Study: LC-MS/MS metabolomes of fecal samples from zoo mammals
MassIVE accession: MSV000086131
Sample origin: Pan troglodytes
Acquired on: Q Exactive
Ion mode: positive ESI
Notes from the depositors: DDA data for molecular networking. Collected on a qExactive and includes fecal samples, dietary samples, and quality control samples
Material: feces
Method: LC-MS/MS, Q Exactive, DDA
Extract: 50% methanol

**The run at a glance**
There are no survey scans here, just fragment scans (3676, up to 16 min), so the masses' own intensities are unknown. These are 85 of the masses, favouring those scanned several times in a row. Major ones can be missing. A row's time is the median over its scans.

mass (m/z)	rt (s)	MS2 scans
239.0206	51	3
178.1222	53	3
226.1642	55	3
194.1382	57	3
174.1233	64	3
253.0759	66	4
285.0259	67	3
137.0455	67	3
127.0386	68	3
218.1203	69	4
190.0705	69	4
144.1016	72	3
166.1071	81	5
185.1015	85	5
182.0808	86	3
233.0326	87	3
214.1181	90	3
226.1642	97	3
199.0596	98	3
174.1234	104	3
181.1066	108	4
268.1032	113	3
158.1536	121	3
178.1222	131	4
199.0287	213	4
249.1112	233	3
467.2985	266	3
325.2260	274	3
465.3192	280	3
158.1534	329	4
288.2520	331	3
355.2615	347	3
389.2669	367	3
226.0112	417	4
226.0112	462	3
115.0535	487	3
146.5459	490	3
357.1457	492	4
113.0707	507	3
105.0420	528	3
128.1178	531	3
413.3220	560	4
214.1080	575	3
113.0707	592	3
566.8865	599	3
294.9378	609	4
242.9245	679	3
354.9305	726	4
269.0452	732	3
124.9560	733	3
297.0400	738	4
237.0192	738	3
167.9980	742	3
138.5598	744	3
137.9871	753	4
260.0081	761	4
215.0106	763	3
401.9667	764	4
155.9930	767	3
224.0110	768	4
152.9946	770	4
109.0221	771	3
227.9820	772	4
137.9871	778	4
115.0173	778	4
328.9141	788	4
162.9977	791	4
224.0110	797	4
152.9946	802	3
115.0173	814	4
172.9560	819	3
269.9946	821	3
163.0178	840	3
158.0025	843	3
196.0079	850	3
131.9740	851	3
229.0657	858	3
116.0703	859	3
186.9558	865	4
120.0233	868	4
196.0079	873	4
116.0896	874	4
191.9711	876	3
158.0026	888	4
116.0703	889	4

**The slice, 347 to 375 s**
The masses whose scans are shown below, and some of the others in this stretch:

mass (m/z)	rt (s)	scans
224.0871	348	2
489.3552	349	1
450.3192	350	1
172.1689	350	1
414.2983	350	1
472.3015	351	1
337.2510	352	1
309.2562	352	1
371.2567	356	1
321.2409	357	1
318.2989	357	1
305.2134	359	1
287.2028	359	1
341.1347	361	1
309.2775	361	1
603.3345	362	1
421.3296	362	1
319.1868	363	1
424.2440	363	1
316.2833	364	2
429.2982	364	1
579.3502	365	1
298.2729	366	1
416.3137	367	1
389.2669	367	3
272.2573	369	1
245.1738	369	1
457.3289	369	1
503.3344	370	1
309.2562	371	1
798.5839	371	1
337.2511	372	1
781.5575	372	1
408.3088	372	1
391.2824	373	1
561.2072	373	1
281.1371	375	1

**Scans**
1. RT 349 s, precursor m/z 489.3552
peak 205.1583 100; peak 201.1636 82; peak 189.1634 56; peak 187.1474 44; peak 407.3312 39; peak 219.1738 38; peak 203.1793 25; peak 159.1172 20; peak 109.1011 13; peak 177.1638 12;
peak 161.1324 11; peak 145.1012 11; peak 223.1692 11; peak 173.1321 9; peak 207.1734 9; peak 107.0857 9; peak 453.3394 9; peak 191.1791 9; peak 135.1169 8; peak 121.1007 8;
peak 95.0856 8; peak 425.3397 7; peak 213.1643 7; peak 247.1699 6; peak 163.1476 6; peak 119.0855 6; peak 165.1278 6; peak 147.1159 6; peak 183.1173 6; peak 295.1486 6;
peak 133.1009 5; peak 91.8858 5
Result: Assigned ions: 407.3312 C29H43O+, 219.1738 C15H23O+, 205.1583 C14H21O+, 201.1636 C15H21+, 189.1634 C14H21+, 187.1474 C14H19+. C30H48O5, [M+H]+: euscaphic acid or an isomer (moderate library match). CC1CCC2(C(=O)O)CCC3(C)C(=CCC4C5(C)CC(O)C(O)C(C)(C)C5CCC43C)C2C1(C)O Could also be arjunic acid (CC1(C)CCC2(C(=O)O)CCC3(C)C(=CCC4C5(C)CC(O)C(O)C(C)(C)C5CCC43C)C2C1O). Compound class: Lipids and lipid-like molecules > Prenol lipids.

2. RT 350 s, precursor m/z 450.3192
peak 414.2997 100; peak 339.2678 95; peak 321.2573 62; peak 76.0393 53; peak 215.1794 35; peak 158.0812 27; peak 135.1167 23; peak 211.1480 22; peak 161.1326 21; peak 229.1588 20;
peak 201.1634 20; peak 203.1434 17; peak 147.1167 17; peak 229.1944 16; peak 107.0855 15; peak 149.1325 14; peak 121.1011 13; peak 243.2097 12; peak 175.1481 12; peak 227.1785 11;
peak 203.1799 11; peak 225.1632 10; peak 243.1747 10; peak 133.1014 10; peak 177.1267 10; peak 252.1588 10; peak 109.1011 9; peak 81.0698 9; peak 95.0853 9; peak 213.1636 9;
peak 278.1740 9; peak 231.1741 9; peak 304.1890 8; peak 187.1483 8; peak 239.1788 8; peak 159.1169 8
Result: Glycoursodeoxycholic acid, C26H43NO5, [M+H]+, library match (level 2). SMILES CC(CCC(=O)NCC(=O)O)C1CCC2C3C(O)CC4CC(O)CCC4(C)C3CCC12C Ambiguous: glycodeoxycholic acid (CC(CCC(=O)NCC(=O)O)C1CCC2C3CCC4CC(O)CCC4(C)C3CC(O)C12C) fits too. Belongs to Lipids and lipid-like molecules > Steroids and steroid derivatives.

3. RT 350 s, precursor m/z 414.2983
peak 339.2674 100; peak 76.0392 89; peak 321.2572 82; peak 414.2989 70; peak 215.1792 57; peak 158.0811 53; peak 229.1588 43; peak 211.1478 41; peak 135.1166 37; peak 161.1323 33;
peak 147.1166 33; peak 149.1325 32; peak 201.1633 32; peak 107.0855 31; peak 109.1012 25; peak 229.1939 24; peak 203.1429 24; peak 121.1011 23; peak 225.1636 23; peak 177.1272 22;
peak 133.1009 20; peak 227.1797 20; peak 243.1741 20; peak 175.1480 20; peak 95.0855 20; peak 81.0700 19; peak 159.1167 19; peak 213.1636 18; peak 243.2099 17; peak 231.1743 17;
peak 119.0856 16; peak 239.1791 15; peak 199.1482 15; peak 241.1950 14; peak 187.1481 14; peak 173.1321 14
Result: Comes out with scan 2, and the two masses fit one molecule, C26H43NO5, as [M+H]+ there and [M+H-2H2O]+ here. So this ion is probably C26H40NO3+.

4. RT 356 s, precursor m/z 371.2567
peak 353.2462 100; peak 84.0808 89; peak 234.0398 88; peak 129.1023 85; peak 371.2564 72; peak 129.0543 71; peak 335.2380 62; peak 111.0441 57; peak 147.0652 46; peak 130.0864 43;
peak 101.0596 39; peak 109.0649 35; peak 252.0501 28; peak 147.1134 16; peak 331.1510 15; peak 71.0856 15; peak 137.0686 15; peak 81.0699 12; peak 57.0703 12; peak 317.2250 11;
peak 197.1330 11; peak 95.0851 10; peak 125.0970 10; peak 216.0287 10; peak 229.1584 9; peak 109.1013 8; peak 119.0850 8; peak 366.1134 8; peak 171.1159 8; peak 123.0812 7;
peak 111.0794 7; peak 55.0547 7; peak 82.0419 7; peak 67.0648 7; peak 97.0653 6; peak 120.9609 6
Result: Precursor loses 2 H2O to 335.2380. Small ions: 147.0652 C6H11O4+, 129.1023 C6H13N2O+, 129.0543 C6H9O3+, 111.0441 C6H7O2+, 84.0808 C5H10N+.

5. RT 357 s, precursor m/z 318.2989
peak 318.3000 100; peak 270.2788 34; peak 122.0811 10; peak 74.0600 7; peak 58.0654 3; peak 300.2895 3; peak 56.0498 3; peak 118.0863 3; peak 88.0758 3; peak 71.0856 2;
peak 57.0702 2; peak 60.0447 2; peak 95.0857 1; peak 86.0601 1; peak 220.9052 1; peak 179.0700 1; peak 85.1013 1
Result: Assigned ions: 270.2788 C17H36NO+, 122.0811 C4H12NO3+. Ion formula C18H40NO3+; adduct and structure open. (p = 0.98) Likely class: Organonitrogen compounds.

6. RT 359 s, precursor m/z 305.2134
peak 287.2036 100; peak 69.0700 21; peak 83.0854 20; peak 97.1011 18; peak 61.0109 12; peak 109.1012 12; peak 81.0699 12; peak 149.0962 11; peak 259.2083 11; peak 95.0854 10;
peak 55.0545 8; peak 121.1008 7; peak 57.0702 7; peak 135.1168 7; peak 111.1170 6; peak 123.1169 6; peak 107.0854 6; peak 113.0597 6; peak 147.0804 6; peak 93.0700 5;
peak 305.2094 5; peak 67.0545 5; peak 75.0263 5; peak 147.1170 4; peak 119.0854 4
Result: Assigned product ions: 287.2036 C16H31O2S+, 69.0700 C5H9+. Likely formula C16H32O3S ([M+H]+, ion C16H33O3S+). (p = 0.95)

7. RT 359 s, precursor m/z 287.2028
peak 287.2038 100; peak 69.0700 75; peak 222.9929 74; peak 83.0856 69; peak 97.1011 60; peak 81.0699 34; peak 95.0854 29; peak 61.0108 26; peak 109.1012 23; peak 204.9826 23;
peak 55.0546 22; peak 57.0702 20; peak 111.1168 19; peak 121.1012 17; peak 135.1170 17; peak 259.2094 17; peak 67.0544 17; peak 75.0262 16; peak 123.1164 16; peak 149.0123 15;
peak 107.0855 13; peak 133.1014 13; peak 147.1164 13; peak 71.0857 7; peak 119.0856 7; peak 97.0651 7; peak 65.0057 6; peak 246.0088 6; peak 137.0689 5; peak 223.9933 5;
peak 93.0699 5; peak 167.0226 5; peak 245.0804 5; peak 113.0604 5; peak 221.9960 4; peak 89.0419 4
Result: Elutes with scan 6, and together they fit one molecule, C16H32O3S, as [M+H]+ there and [M+H-H2O]+ here. Without that clue: Precursor loses CO to 259.2094. Small ions: 97.1011 C7H13+, 95.0854 C7H11+, 83.0856 C6H11+, 81.0699 C6H9+, 69.0700 C5H9+.

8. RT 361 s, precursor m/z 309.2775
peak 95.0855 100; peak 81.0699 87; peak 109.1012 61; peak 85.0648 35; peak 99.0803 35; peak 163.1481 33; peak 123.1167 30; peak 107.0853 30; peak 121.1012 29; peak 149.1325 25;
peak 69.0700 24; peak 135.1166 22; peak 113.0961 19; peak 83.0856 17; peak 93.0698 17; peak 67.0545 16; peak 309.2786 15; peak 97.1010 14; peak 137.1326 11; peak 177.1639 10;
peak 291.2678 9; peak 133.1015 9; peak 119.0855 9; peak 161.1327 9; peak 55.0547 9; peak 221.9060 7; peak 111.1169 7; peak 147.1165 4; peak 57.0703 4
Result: Peaks explained: 109.1012 C8H13+, 95.0855 C7H11+, 81.0699 C6H9+. Ion formula C20H37O2+; adduct and structure open. (p = 1.00) Likely class: Fatty Acyls.

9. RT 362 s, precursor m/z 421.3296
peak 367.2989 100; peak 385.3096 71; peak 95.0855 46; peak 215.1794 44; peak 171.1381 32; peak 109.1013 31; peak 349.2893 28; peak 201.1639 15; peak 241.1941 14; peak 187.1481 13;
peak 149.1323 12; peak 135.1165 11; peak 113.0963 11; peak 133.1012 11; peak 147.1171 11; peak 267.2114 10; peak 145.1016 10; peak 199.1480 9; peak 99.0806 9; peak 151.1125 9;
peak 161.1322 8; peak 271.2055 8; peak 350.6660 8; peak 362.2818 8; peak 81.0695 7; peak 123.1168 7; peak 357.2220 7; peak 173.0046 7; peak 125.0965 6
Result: Ion formula C26H45O4+; adduct and structure open. (p = 0.99). Likely class: Steroids and steroid derivatives.
Ranked candidates: Certonardosterol h, CC(C=CC(C)C1CC(O)C2C3CC(O)C4CC(O)CCC4(C)C3CCC12C)CO as [M+H]+, p=0.06 | CC(CCC(O)CCO)C1CCC2C3C(O)CC4CC(O)CCC4(C)C3CC(O)C12C as [M+H-H2O]+, p=0.04 | CC(=O)CCC(C)C1CCC2C3C(O)CC4(C)CC(O)CCC4(C)C3CC(O)C12C as [M+H]+, p=0.03 | something else, p=0.87

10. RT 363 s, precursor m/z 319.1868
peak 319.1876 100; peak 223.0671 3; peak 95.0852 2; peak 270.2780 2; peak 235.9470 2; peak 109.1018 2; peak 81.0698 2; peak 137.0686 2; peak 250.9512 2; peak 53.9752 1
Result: Best ion formula, uncertain: C17H28NaO4+. This ion alone may not settle the call.

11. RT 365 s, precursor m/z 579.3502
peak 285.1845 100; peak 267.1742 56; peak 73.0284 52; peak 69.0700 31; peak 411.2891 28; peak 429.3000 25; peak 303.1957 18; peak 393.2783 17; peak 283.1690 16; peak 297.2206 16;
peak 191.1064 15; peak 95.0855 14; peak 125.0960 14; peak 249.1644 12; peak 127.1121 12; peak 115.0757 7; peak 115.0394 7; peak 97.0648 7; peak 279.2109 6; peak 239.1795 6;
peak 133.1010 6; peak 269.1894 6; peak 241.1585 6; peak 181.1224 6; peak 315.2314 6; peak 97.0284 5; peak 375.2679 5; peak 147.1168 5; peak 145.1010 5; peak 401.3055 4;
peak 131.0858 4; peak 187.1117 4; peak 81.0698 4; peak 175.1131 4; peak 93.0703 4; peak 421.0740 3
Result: Likely formula C32H50O9 ([M+H]+, ion C32H51O9+). (p = 0.70) Likely class: Steroids and steroid derivatives.

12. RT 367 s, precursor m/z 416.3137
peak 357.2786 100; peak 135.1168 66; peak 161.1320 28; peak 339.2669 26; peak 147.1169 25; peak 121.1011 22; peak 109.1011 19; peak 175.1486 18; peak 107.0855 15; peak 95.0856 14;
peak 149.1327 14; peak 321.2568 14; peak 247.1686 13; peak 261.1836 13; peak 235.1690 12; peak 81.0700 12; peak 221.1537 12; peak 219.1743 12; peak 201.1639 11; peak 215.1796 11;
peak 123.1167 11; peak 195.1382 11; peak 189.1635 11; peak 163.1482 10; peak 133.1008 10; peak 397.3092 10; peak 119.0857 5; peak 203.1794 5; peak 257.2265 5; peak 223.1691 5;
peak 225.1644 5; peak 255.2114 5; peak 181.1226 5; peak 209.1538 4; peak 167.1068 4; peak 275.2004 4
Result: Ion formula C26H42NO3+; adduct and structure open. (p = 0.96) Likely class: Steroids and steroid derivatives.

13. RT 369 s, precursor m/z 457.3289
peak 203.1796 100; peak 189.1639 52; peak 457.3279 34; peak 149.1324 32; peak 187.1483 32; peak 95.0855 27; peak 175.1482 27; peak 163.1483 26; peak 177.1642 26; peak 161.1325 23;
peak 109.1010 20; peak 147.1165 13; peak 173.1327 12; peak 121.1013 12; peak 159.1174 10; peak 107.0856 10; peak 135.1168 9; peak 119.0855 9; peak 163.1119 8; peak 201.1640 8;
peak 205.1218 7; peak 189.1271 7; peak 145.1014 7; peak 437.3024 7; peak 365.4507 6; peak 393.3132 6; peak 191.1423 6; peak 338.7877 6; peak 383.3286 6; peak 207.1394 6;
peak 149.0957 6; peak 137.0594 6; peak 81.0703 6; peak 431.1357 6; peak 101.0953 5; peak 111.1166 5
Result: Likely formula C29H44O4 ([M+H]+, ion C29H45O4+). (p = 0.83)

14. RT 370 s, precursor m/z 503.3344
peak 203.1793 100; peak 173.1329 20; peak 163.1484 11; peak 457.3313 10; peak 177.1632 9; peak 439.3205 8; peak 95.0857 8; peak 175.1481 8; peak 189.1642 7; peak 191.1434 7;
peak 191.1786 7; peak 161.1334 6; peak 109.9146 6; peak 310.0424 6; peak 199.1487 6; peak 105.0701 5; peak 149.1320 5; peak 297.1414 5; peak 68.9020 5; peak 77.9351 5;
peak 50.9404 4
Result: Assigned ions: 457.3313 C29H45O4+, 203.1793 C15H23+, 173.1329 C13H17+, 163.1484 C12H19+. Ion formula C30H47O6+; adduct and structure open. (p = 1.00)

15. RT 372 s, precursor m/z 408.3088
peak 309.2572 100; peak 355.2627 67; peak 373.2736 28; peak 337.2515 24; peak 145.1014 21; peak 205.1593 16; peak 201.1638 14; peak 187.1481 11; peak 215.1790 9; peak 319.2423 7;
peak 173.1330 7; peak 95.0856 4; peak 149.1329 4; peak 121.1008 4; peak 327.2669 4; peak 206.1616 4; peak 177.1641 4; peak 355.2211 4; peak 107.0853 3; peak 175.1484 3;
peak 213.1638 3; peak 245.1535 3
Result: Ion formula C24H42NO4+; adduct and structure open. (p = 1.00) Likely class: Steroids and steroid derivatives.

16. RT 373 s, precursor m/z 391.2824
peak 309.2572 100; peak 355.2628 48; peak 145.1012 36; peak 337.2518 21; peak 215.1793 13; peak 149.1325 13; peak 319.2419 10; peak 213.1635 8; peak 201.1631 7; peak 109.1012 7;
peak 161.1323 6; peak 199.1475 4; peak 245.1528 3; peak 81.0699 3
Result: Losses: H4O2 (two waters) to 355.2628. [M+H]+ of 12-Ketolithocholic acid (C24H38O4); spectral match. CC(CCC(=O)O)C1CCC2C3CCC4CC(O)CCC4(C)C3CC(=O)C12C. Compound class: Lipids and lipid-like molecules / Steroids and steroid derivatives.

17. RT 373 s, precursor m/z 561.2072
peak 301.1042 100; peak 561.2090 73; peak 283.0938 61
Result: Assigned ions: 301.1042 C15H18NaO5+, 283.0938 C15H16NaO4+. Ion formula C30H34NaO9+; adduct and structure open. (p = 0.91).
Ranked candidates for C30H34O9 [M+Na]+: C=C(C(=O)OC1CC(=O)C(C2OC(=O)C(=C)C2CCC(C)=O)=C1C)C(C=C1C(=O)C=CC1(C)O)CCC(C)=O, p=0.35 | COc1ccc2c(c1CC(O)C(C)(C)O)OC1(C=C2)OC(Cc2c(OC)ccc3ccc(=O)oc23)C(C)(C)O1, p=0.08 | something else, p=0.57

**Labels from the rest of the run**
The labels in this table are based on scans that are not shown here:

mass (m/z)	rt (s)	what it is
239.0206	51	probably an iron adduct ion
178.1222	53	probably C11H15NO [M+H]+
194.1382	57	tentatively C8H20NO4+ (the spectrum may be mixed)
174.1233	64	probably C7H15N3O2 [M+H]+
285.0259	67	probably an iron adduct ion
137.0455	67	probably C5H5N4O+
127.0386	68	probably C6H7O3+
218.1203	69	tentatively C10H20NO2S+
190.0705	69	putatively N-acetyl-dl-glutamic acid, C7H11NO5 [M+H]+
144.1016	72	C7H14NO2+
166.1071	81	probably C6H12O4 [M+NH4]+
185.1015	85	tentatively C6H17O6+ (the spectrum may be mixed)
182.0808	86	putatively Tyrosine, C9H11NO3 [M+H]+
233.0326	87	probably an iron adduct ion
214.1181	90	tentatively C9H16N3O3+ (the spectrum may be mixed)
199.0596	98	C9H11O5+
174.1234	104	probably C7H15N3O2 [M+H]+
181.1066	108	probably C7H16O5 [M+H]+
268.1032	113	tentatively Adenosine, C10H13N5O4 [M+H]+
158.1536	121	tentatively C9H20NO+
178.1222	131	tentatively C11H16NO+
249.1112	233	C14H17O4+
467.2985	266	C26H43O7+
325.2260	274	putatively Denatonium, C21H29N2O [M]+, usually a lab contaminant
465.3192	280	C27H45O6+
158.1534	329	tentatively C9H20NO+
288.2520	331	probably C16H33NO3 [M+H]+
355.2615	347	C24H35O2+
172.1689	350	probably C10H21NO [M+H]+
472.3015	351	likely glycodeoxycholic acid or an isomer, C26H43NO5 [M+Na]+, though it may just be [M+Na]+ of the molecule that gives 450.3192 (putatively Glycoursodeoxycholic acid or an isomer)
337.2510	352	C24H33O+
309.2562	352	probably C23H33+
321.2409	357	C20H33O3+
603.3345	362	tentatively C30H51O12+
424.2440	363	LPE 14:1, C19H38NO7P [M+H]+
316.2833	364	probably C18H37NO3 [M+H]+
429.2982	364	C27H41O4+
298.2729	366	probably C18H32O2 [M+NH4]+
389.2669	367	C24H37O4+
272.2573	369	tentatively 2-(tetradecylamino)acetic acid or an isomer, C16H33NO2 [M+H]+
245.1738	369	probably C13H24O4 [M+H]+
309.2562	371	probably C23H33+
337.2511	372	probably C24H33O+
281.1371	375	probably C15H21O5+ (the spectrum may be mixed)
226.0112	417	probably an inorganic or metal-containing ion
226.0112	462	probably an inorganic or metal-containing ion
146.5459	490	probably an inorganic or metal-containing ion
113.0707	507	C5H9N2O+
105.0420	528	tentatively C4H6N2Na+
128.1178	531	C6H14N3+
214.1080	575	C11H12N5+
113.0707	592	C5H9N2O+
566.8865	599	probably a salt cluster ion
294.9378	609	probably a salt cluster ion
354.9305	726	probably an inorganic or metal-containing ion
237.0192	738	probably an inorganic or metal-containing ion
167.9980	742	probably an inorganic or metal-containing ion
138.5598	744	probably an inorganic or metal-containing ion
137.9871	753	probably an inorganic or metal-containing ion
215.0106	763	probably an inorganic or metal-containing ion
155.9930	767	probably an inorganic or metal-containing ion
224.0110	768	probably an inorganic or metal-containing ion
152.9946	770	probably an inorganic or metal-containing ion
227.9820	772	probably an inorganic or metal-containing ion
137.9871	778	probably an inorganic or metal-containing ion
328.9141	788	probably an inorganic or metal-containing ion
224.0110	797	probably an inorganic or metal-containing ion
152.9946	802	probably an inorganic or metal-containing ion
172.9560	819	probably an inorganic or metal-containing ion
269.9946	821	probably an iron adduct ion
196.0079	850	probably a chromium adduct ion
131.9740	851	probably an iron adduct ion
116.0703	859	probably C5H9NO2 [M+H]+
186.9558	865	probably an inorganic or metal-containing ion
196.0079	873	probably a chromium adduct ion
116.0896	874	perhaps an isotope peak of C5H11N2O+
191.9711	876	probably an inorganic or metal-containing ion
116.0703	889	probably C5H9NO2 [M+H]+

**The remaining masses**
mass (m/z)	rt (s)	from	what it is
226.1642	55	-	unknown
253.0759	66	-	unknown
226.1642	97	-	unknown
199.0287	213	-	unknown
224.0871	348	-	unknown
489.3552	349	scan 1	tentatively euscaphic acid or an isomer, C30H48O5 [M+H]+
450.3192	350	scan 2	putatively Glycoursodeoxycholic acid or an isomer, C26H43NO5 [M+H]+
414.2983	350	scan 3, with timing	probably [M+H-2H2O]+ of the molecule that gives 450.3192 (putatively Glycoursodeoxycholic acid or an isomer)
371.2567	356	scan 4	unknown
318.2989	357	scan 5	C18H40NO3+
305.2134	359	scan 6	probably C16H32O3S [M+H]+
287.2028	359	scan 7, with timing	probably [M+H-H2O]+ of the molecule that gives 305.2134 (C16H32O3S)
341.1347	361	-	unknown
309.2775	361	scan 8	C20H37O2+
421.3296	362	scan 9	C26H45O4+
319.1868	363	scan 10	tentatively C17H28NaO4+
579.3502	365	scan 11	probably C32H50O9 [M+H]+
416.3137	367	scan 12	C26H42NO3+
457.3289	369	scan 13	probably C29H44O4 [M+H]+
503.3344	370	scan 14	C30H47O6+
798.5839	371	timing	probably [2M+NH4]+ of the molecule that gives 391.2824 (putatively 12-Ketolithocholic acid)
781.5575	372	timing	probably [2M+H]+ of the molecule that gives 391.2824 (putatively 12-Ketolithocholic acid)
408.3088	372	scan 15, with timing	probably [M+NH4]+ of the molecule that gives 391.2824 (putatively 12-Ketolithocholic acid)
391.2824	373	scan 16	putatively 12-Ketolithocholic acid, C24H38O4 [M+H]+
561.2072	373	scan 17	C30H34NaO9+
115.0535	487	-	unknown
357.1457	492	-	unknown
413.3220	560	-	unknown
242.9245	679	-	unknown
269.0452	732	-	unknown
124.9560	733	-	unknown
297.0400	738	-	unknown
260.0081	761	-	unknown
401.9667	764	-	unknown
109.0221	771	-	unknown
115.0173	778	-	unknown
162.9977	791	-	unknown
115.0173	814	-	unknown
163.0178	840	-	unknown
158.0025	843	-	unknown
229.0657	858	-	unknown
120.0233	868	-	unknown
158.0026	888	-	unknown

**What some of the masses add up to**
- At 350 s, 2 masses probably come from one molecule, putatively Glycoursodeoxycholic acid or an isomer (C26H43NO5): 450.3192 [M+H]+ and 414.2983 [M+H-2H2O]+.
- At 359 s, 2 masses probably come from one molecule, C16H32O3S: 305.2134 [M+H]+ and 287.2028 [M+H-H2O]+.
- At 373 s, 4 masses probably come from one molecule, putatively 12-Ketolithocholic acid (C24H38O4): 391.2824 [M+H]+, 408.3088 [M+NH4]+, 781.5575 [2M+H]+ and 798.5839 [2M+NH4]+.